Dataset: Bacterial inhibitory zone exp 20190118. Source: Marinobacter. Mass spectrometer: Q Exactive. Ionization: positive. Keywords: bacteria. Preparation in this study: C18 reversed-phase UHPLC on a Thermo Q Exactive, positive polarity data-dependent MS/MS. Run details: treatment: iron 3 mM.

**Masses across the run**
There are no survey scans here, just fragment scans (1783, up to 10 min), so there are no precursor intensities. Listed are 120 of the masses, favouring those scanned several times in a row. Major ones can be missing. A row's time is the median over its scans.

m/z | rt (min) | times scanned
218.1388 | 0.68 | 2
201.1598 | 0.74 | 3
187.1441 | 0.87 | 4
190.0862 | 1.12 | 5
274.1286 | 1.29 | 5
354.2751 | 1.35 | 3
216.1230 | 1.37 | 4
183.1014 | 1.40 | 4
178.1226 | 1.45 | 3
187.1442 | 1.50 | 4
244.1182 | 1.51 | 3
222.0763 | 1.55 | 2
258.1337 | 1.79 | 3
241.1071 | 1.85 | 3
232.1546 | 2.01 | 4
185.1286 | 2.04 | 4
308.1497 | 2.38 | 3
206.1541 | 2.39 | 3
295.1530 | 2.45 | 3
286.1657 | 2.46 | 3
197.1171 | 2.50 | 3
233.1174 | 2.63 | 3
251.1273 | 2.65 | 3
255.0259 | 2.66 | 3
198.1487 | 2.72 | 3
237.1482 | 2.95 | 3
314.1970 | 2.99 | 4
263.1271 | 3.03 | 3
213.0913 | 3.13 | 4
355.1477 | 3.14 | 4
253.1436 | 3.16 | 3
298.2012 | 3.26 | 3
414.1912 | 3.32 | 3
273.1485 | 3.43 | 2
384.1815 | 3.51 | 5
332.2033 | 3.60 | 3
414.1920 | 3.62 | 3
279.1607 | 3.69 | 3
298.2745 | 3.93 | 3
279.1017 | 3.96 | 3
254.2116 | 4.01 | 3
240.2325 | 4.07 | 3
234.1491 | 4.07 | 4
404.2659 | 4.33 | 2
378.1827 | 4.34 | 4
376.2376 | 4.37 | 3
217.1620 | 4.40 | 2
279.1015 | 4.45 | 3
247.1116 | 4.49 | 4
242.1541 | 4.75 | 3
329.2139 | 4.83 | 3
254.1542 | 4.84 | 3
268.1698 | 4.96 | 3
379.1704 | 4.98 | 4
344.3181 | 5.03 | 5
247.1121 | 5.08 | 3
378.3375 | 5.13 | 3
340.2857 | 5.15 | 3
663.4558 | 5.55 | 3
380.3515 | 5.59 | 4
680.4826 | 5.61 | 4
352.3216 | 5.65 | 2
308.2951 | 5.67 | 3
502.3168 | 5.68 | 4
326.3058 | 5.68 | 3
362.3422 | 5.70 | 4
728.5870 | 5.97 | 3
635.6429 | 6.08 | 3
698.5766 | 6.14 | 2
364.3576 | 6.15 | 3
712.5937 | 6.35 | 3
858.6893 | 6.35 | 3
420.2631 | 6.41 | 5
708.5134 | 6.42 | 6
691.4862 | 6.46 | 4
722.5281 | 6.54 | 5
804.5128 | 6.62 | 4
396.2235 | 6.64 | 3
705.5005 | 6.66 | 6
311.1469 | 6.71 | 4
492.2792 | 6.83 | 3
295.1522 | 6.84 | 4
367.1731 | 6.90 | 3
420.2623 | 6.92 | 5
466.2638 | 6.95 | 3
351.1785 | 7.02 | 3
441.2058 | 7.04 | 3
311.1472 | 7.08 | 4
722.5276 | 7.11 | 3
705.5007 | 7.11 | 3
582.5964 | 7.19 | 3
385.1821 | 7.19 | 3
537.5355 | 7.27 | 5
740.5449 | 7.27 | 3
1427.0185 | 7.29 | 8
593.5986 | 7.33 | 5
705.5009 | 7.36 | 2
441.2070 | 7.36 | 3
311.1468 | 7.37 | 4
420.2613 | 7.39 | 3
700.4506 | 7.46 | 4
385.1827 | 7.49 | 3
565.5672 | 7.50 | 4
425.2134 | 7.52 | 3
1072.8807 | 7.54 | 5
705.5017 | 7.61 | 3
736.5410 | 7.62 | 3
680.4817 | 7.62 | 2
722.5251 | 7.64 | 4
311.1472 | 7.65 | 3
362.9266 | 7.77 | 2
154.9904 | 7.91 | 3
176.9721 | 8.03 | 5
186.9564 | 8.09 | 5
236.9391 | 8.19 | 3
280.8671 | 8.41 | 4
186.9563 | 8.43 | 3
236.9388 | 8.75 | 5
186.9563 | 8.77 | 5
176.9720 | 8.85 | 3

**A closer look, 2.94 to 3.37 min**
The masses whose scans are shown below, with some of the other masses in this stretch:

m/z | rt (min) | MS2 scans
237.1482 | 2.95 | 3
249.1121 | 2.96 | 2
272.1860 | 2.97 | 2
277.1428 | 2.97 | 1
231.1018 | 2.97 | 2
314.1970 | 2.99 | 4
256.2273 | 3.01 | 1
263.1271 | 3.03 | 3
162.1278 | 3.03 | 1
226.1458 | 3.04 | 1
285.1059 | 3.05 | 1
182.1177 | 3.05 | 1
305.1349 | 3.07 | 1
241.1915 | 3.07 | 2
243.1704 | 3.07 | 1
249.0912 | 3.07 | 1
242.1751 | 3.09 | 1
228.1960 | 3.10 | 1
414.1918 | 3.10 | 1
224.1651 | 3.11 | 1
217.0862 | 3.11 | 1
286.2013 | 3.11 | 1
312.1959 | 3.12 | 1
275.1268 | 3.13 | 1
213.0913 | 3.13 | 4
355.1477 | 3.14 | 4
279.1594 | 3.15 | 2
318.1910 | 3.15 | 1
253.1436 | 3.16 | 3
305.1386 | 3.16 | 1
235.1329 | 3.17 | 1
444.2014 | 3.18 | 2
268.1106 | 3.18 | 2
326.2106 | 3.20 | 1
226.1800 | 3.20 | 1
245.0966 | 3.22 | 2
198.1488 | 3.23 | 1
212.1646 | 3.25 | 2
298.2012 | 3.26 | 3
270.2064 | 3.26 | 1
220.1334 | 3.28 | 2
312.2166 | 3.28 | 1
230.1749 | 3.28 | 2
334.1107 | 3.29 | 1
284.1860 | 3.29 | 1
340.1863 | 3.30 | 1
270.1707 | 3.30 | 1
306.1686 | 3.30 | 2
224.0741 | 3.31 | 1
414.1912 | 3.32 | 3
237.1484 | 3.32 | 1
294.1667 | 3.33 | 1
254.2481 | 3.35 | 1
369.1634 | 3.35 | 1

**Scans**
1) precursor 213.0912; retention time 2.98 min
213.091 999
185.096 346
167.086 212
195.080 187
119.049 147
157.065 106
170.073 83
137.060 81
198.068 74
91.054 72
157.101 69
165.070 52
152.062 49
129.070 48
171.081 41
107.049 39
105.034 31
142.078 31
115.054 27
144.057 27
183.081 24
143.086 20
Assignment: Composition C14H13O2+; not identified further.
Fragment ions:
91.054 C7H7+
105.034 C7H5O+
107.049 C7H7O+
115.054 C9H7+ (loss of C5H6O2)
119.049 C8H7O+ (loss of C6H6O)
129.070 C10H9+ (loss of C4H4O2)
137.060 C8H9O2+ (loss of C6H4)
143.086 C11H11+ (loss of C3H2O2)
152.062 C12H8+•
157.065 C11H9O+ (loss of C3H4O)
157.101 C12H13+ (loss of C2O2)
165.070 C13H9+ (loss of CH4O2)
167.086 C13H11+ (loss of CH2O2)
170.073 C12H10O+•
171.081 C12H11O+ (loss of C2H2O)
183.081 C13H11O+ (loss of CH2O)
185.096 C13H13O+ (loss of CO)
195.080 C14H11O+ (loss of H2O)
198.068 C13H10O2+•
213.091 C14H13O2+ (precursor)

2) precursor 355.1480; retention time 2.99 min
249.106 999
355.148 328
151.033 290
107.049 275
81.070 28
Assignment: C20H23N2O2S+; most likely C20H22N2O2S as [M+H]+. No structure assigned.
Fragment ions:
107.049 C7H7O+
151.033 C7H7N2S+
249.106 C13H17N2OS+
355.148 C20H23N2O2S+ (precursor)

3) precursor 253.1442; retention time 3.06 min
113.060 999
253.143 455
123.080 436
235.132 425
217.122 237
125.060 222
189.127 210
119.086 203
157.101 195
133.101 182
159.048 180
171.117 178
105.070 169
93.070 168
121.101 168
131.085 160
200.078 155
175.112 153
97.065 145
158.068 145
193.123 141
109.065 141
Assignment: C14H21O4+; most likely C14H20O4 as [M+H]+. No structure assigned.
Fragment ions:
93.070 C7H9+
97.065 C6H9O+
105.070 C8H9+
109.065 C7H9O+
113.060 C6H9O2+
119.086 C9H11+
121.101 C9H13+
125.060 C7H9O2+
131.085 C10H11+
133.101 C10H13+
157.101 C12H13+
171.117 C13H15+
175.112 C12H15O+ (loss of C2H6O3)
189.127 C13H17O+ (loss of CH2O2 + H2O)
193.123 C12H17O2+ (loss of C2H4O2)
217.122 C14H17O2+ (loss of 2 H2O)
235.132 C14H19O3+ (loss of H2O)
253.143 C14H21O4+ (precursor)

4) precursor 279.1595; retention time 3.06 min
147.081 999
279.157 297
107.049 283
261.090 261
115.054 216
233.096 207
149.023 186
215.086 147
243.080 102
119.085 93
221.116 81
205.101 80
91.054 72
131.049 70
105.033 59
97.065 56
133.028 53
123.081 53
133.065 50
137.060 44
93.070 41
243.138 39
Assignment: Composition C16H23O4+; not identified further.
Fragment ions:
91.054 C7H7+
93.070 C7H9+
97.065 C6H9O+
105.033 C7H5O+
107.049 C7H7O+
115.054 C9H7+
119.085 C9H11+
131.049 C9H7O+
133.028 C8H5O2+
133.065 C9H9O+
137.060 C8H9O2+
147.081 C10H11O+
149.023 C8H5O3+
221.116 C13H17O3+ (loss of C3H6O)
279.157 C16H23O4+ (precursor)

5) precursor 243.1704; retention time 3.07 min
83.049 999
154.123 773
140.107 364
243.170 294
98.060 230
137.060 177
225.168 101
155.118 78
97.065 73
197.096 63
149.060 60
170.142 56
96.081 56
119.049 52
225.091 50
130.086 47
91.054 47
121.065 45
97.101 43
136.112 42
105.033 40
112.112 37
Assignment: C12H23N2O3+; most likely C12H22N2O3 as [M+H]+. No structure assigned.
Fragment ions:
83.049 C5H7O+
91.054 C7H7+
96.081 C6H10N+
97.065 C6H9O+
97.101 C7H13+
98.060 C5H8NO+
119.049 C8H7O+
121.065 C8H9O+
130.086 C6H12NO2+
136.112 C9H14N+
140.107 C8H14NO+
154.123 C9H16NO+ (loss of C3H7NO2)
155.118 C8H15N2O+ (loss of C4H8O2)
243.170 C12H23N2O3+ (precursor)

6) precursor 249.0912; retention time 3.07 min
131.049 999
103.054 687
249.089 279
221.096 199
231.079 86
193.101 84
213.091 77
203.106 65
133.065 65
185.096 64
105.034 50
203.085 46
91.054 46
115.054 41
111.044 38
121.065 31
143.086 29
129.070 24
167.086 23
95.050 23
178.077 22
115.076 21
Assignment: Composition C17H13O2+; not identified further.
Fragment ions:
91.054 C7H7+
103.054 C8H7+
105.034 C7H5O+
115.054 C9H7+
131.049 C9H7O+
133.065 C9H9O+
193.101 C15H13+ (loss of C2O2)
203.085 C16H11+ (loss of CH2O2)
221.096 C16H13O+ (loss of CO)
231.079 C17H11O+ (loss of H2O)
249.089 C17H13O2+ (precursor)

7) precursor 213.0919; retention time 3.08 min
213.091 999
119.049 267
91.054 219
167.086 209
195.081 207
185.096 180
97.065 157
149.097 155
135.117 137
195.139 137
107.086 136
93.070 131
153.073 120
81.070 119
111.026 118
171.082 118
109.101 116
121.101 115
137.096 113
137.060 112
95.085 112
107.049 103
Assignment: Composition C14H13O2+; not identified further.
Fragment ions:
81.070 C6H9+
91.054 C7H7+
93.070 C7H9+
97.065 C6H9O+
107.049 C7H7O+
119.049 C8H7O+ (loss of C6H6O)
137.060 C8H9O2+ (loss of C6H4)
167.086 C13H11+ (loss of CH2O2)
185.096 C13H13O+ (loss of CO)
195.081 C14H11O+ (loss of H2O)
213.091 C14H13O2+ (precursor)

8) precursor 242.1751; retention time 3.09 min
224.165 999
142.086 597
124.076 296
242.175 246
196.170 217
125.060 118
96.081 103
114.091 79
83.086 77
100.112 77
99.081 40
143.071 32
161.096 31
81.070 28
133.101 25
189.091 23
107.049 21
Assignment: [M+H]+ of C13H23NO3; best candidate, uncertain: 7-(cyclohexylamino)-7-oxoheptanoic acid, O=C(O)CCCCCC(=O)NC1CCCCC1. Class: Fatty Acyls.
Chance of each structure for C13H23NO3 [M+H]+:
59% 7-(cyclohexylamino)-7-oxoheptanoic acid, O=C(O)CCCCCC(=O)NC1CCCCC1
41% other
Fragment ions:
83.086 C6H11+
96.081 C6H10N+
99.081 C6H11O+
100.112 C6H14N+
114.091 C6H12NO+
124.076 C7H10NO+
125.060 C7H9O2+
142.086 C7H12NO2+
196.170 C12H22NO+ (loss of CH2O2)
224.165 C13H22NO2+ (loss of H2O)
242.175 C13H24NO3+ (precursor)

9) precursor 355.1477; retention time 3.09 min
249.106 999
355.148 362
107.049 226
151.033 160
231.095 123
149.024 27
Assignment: C20H23N2O2S+; most likely C20H22N2O2S as [M+H]+. No structure assigned.
Fragment ions:
107.049 C7H7O+
151.033 C7H7N2S+
231.095 C13H15N2S+
249.106 C13H17N2OS+
355.148 C20H23N2O2S+ (precursor)

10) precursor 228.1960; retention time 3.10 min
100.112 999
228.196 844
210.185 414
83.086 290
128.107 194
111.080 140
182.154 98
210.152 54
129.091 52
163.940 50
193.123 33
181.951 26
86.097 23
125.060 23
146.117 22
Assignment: C13H26NO2+; most likely C13H25NO2 as [M+H]+. No structure assigned.
Fragment ions:
83.086 C6H11+
100.112 C6H14N+
111.080 C7H11O+
128.107 C7H14NO+
129.091 C7H13O2+ (loss of C6H13N)
182.154 C11H20NO+ (loss of C2H6O)
210.185 C13H24NO+ (loss of H2O)
228.196 C13H26NO2+ (precursor)

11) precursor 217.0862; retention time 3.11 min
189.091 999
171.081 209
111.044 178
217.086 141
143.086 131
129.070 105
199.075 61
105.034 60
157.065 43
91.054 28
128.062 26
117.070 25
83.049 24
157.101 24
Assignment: Composition C13H13O3+; not identified further.
Fragment ions:
105.034 C7H5O+
111.044 C6H7O2+
129.070 C10H9+ (loss of C3H4O3)
143.086 C11H11+ (loss of C2H2O3)
157.065 C11H9O+ (loss of C2H4O2)
171.081 C12H11O+ (loss of CH2O2)
189.091 C12H13O2+ (loss of CO)
199.075 C13H11O2+ (loss of H2O)
217.086 C13H13O3+ (precursor)

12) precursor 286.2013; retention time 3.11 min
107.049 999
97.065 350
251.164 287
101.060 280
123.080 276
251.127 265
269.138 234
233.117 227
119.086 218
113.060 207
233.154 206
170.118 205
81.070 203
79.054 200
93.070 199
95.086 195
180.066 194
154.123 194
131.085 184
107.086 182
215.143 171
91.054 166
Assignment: Composition C15H28NO4+; not identified further.
Fragment ions:
79.054 C6H7+
81.070 C6H9+
91.054 C7H7+
93.070 C7H9+
95.086 C7H11+
97.065 C6H9O+
101.060 C5H9O2+
107.049 C7H7O+
107.086 C8H11+
113.060 C6H9O2+
119.086 C9H11+
131.085 C10H11+
154.123 C9H16NO+
170.118 C9H16NO2+
215.143 C15H19O+
233.154 C15H21O2+ (loss of 2 H2O + NH3)
251.164 C15H23O3+ (loss of H2O + NH3)

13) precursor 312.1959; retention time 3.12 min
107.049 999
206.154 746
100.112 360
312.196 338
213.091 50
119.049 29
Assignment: C20H26NO2+; most likely C20H25NO2 as [M+H]+. No structure assigned.
Fragment ions:
100.112 C6H14N+
107.049 C7H7O+
206.154 C13H20NO+
213.091 C14H13O2+ (loss of C6H13N)
312.196 C20H26NO2+ (precursor)

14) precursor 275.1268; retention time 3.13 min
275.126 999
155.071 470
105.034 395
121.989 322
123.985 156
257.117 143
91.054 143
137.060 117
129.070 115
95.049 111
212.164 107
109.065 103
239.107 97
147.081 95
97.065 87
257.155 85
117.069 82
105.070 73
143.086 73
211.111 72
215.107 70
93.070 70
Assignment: Comes out with scan 3, and the two masses fit one molecule, C14H20O4, as [M+H]+ there and [M+Na]+ here. So this ion is probably C14H20NaO4+.
Fragment ions:
91.054 C7H7+
93.070 C7H9+
95.049 C6H7O+
97.065 C6H9O+
105.034 C7H5O+
105.070 C8H9+
109.065 C7H9O+
117.069 C9H9+
129.070 C10H9+
137.060 C8H9O2+
143.086 C11H11+
147.081 C10H11O+
155.071 C8H11O3+
215.107 C14H15O2+
275.126 C14H20NaO4+ (precursor)

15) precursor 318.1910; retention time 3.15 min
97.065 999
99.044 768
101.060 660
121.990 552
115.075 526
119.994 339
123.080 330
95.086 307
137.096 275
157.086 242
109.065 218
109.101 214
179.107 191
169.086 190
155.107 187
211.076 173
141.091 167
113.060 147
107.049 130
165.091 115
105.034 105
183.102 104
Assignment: Composition C15H28NO6+; not identified further.
Fragment ions:
95.086 C7H11+
97.065 C6H9O+
99.044 C5H7O2+
101.060 C5H9O2+
105.034 C7H5O+
107.049 C7H7O+
109.065 C7H9O+
109.101 C8H13+
113.060 C6H9O2+
115.075 C6H11O2+
137.096 C9H13O+
141.091 C8H13O2+
155.107 C9H15O2+
157.086 C8H13O3+
165.091 C10H13O2+
169.086 C9H13O3+
183.102 C10H15O3+

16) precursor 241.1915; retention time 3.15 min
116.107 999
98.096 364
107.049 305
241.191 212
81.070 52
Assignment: C13H25N2O2+; most likely C13H24N2O2 as [M+H]+. No structure assigned.
Chance of each structure for C13H24N2O2 [M+H]+:
7% 1-cyclohexyl-3-(3-hydroxycyclohexyl)urea, O=C(NC1CCCCC1)NC1CCCC(O)C1 (in silico)
3% 1-cyclohexyl-3-[(2-hydroxycyclopentyl)methyl]urea, O=C(NCC1CCCC1O)NC1CCCCC1
90% other
Fragment ions:
81.070 C6H9+
98.096 C6H12N+
107.049 C7H7O+
116.107 C6H14NO+
241.191 C13H25N2O2+ (precursor)

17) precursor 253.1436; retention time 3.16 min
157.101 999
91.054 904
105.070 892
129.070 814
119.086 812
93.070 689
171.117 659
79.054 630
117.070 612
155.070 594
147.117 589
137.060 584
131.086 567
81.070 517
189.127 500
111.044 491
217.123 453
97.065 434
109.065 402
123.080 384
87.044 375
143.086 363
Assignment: Composition C14H21O4+; not identified further.
Fragment ions:
79.054 C6H7+
81.070 C6H9+
87.044 C4H7O2+
91.054 C7H7+
93.070 C7H9+
97.065 C6H9O+
105.070 C8H9+
109.065 C7H9O+
111.044 C6H7O2+
117.070 C9H9+
119.086 C9H11+
129.070 C10H9+
131.086 C10H11+
137.060 C8H9O2+
143.086 C11H11+
147.117 C11H15+
155.070 C8H11O3+ (loss of C6H10O)
157.101 C12H13+
171.117 C13H15+
189.127 C13H17O+ (loss of CH2O2 + H2O)
217.123 C14H17O2+ (loss of 2 H2O)

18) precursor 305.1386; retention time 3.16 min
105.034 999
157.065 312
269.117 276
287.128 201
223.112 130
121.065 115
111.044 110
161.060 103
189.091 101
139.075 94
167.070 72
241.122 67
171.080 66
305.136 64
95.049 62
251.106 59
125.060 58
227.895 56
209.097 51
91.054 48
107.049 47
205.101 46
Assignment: Composition C17H21O5+; not identified further.
Fragment ions:
91.054 C7H7+
95.049 C6H7O+
105.034 C7H5O+
107.049 C7H7O+
111.044 C6H7O2+
121.065 C8H9O+
125.060 C7H9O2+
139.075 C8H11O2+
157.065 C11H9O+
161.060 C10H9O2+
167.070 C9H11O3+
171.080 C12H11O+
189.091 C12H13O2+
205.101 C16H13+
209.097 C15H13O+
223.112 C16H15O+
241.122 C16H17O2+ (loss of CH2O2 + H2O)
251.106 C17H15O2+ (loss of 3 H2O)
269.117 C17H17O3+ (loss of 2 H2O)
287.128 C17H19O4+ (loss of H2O)
305.136 C17H21O5+ (precursor)

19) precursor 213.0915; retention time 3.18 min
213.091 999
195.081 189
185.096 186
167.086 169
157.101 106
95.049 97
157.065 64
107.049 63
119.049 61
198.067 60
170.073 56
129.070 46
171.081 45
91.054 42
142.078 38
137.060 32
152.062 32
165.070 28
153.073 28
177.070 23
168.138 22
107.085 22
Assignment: Composition C14H13O2+; not identified further.
Fragment ions:
91.054 C7H7+
95.049 C6H7O+
107.049 C7H7O+
119.049 C8H7O+ (loss of C6H6O)
129.070 C10H9+ (loss of C4H4O2)
137.060 C8H9O2+ (loss of C6H4)
142.078 C11H10+•
152.062 C12H8+•
157.065 C11H9O+ (loss of C3H4O)
157.101 C12H13+ (loss of C2O2)
165.070 C13H9+ (loss of CH4O2)
167.086 C13H11+ (loss of CH2O2)
170.073 C12H10O+•
171.081 C12H11O+ (loss of C2H2O)
177.070 C14H9+ (loss of 2 H2O)
185.096 C13H13O+ (loss of CO)
195.081 C14H11O+ (loss of H2O)
198.067 C13H10O2+•
213.091 C14H13O2+ (precursor)

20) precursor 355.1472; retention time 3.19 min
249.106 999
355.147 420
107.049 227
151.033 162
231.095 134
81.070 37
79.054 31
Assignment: C20H23N2O2S+; most likely C20H22N2O2S as [M+H]+. No structure assigned.
Fragment ions:
107.049 C7H7O+
151.033 C7H7N2S+
231.095 C13H15N2S+
249.106 C13H17N2OS+
355.147 C20H23N2O2S+ (precursor)

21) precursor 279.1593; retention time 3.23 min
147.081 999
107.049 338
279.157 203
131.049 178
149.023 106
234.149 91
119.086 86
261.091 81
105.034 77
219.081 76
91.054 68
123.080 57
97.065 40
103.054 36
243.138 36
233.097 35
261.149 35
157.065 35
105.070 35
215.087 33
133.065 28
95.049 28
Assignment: Composition C16H23O4+; not identified further.
Fragment ions:
91.054 C7H7+
97.065 C6H9O+
105.034 C7H5O+
107.049 C7H7O+
119.086 C9H11+
131.049 C9H7O+
147.081 C10H11O+
149.023 C8H5O3+
279.157 C16H23O4+ (precursor)

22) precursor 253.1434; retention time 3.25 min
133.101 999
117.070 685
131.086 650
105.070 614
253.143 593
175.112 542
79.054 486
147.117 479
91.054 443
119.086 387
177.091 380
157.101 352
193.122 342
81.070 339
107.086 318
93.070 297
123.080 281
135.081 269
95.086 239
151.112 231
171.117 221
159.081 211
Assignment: Composition C14H21O4+; not identified further.
Fragment ions:
79.054 C6H7+
81.070 C6H9+
91.054 C7H7+
93.070 C7H9+
95.086 C7H11+
105.070 C8H9+
107.086 C8H11+
117.070 C9H9+
119.086 C9H11+
131.086 C10H11+
133.101 C10H13+
135.081 C9H11O+
147.117 C11H15+
151.112 C10H15O+
157.101 C12H13+
159.081 C11H11O+
171.117 C13H15+
175.112 C12H15O+ (loss of C2H6O3)
177.091 C11H13O2+ (loss of C3H8O2)
193.122 C12H17O2+ (loss of C2H4O2)
253.143 C14H21O4+ (precursor)

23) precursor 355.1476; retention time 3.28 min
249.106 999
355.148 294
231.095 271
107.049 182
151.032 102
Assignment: C20H23N2O2S+; most likely C20H22N2O2S as [M+H]+. No structure assigned.
Fragment ions:
107.049 C7H7O+
151.032 C7H7N2S+
231.095 C13H15N2S+
249.106 C13H17N2OS+
355.148 C20H23N2O2S+ (precursor)

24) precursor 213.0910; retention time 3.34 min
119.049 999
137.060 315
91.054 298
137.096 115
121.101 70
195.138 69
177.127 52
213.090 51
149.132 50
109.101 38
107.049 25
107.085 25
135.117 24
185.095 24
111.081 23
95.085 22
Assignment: Composition C14H13O2+; not identified further.
Chance of each structure:
6% stilbene-4,4'-diol, Oc1ccc(C=Cc2ccc(O)cc2)cc1 as [M+H]+
5% OCc1ccc(O)c(Cc2ccc(O)cc2)c1 as [M+H-H2O]+
89% other
Fragment ions:
91.054 C7H7+
119.049 C8H7O+ (loss of C6H6O)
137.060 C8H9O2+ (loss of C6H4)
213.090 C14H13O2+ (precursor)

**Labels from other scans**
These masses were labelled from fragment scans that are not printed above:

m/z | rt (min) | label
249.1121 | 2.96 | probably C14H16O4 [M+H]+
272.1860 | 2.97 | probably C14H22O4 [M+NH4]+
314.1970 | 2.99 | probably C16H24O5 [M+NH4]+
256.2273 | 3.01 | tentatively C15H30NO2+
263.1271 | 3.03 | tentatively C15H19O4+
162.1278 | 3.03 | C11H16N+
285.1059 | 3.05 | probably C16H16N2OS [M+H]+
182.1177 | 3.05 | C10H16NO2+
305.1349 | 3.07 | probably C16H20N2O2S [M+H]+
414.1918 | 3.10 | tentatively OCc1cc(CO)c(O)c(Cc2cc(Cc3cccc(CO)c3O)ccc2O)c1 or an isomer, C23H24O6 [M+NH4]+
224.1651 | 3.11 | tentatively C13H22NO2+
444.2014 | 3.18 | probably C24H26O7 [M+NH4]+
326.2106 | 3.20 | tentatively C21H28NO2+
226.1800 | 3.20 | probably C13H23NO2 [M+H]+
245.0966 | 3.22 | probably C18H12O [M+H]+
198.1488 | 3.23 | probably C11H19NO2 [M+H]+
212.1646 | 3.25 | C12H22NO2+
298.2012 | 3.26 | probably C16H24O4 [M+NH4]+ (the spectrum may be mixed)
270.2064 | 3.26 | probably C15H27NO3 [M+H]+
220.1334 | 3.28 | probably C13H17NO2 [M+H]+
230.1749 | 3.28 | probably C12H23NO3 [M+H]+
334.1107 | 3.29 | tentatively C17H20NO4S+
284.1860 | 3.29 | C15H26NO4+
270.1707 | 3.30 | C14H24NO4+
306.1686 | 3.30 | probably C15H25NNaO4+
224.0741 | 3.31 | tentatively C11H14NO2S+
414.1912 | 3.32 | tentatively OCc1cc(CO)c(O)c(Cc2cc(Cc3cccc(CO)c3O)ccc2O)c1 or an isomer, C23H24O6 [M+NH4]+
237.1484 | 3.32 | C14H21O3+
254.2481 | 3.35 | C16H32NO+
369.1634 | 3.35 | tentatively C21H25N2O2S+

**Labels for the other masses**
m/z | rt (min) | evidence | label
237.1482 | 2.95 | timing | probably [M+H-H2O]+ of the molecule that gives 272.1860 (C14H22O4)
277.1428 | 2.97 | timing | probably [M+Na]+ of the molecule that gives 272.1860 (C14H22O4)
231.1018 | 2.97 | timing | probably [M+H-H2O]+ of the molecule that gives 249.1121 (C14H16O4)
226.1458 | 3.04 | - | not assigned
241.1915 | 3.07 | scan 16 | probably C13H24N2O2 [M+H]+
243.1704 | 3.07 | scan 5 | probably C12H22N2O3 [M+H]+
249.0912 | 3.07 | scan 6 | C17H13O2+
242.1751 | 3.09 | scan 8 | tentatively 7-(cyclohexylamino)-7-oxoheptanoic acid, C13H23NO3 [M+H]+
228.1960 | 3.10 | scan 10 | probably C13H25NO2 [M+H]+
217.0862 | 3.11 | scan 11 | C13H13O3+
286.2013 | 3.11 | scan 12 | C15H28NO4+
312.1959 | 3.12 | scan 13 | probably C20H25NO2 [M+H]+
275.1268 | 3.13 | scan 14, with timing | probably [M+Na]+ of the molecule that gives 253.1436 (C14H20O4)
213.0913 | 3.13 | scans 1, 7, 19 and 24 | C14H13O2+
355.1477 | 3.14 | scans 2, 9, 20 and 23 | probably C20H22N2O2S [M+H]+
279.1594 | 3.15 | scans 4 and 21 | C16H23O4+
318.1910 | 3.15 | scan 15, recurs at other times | C15H28NO6+ (perhaps background, or a peak's tail)
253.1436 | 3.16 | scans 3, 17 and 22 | probably C14H20O4 [M+H]+
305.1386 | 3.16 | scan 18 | C17H21O5+
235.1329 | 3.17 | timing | probably [M+H-H2O]+ of the molecule that gives 253.1436 (C14H20O4)
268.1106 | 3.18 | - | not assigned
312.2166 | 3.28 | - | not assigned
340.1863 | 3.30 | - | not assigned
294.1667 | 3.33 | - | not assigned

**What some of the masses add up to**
- At 2.96 min, 2 masses probably come from one molecule, C14H16O4: 249.1121 [M+H]+ and 231.1018 [M+H-H2O]+.
- At 2.97 min, 3 masses probably come from one molecule, C14H22O4: 272.1860 [M+NH4]+, 277.1428 [M+Na]+ and 237.1482 [M+H-H2O]+.
- At 3.16 min, 3 masses probably come from one molecule, C14H20O4: 253.1436 [M+H]+, 275.1268 [M+Na]+ and 235.1329 [M+H-H2O]+.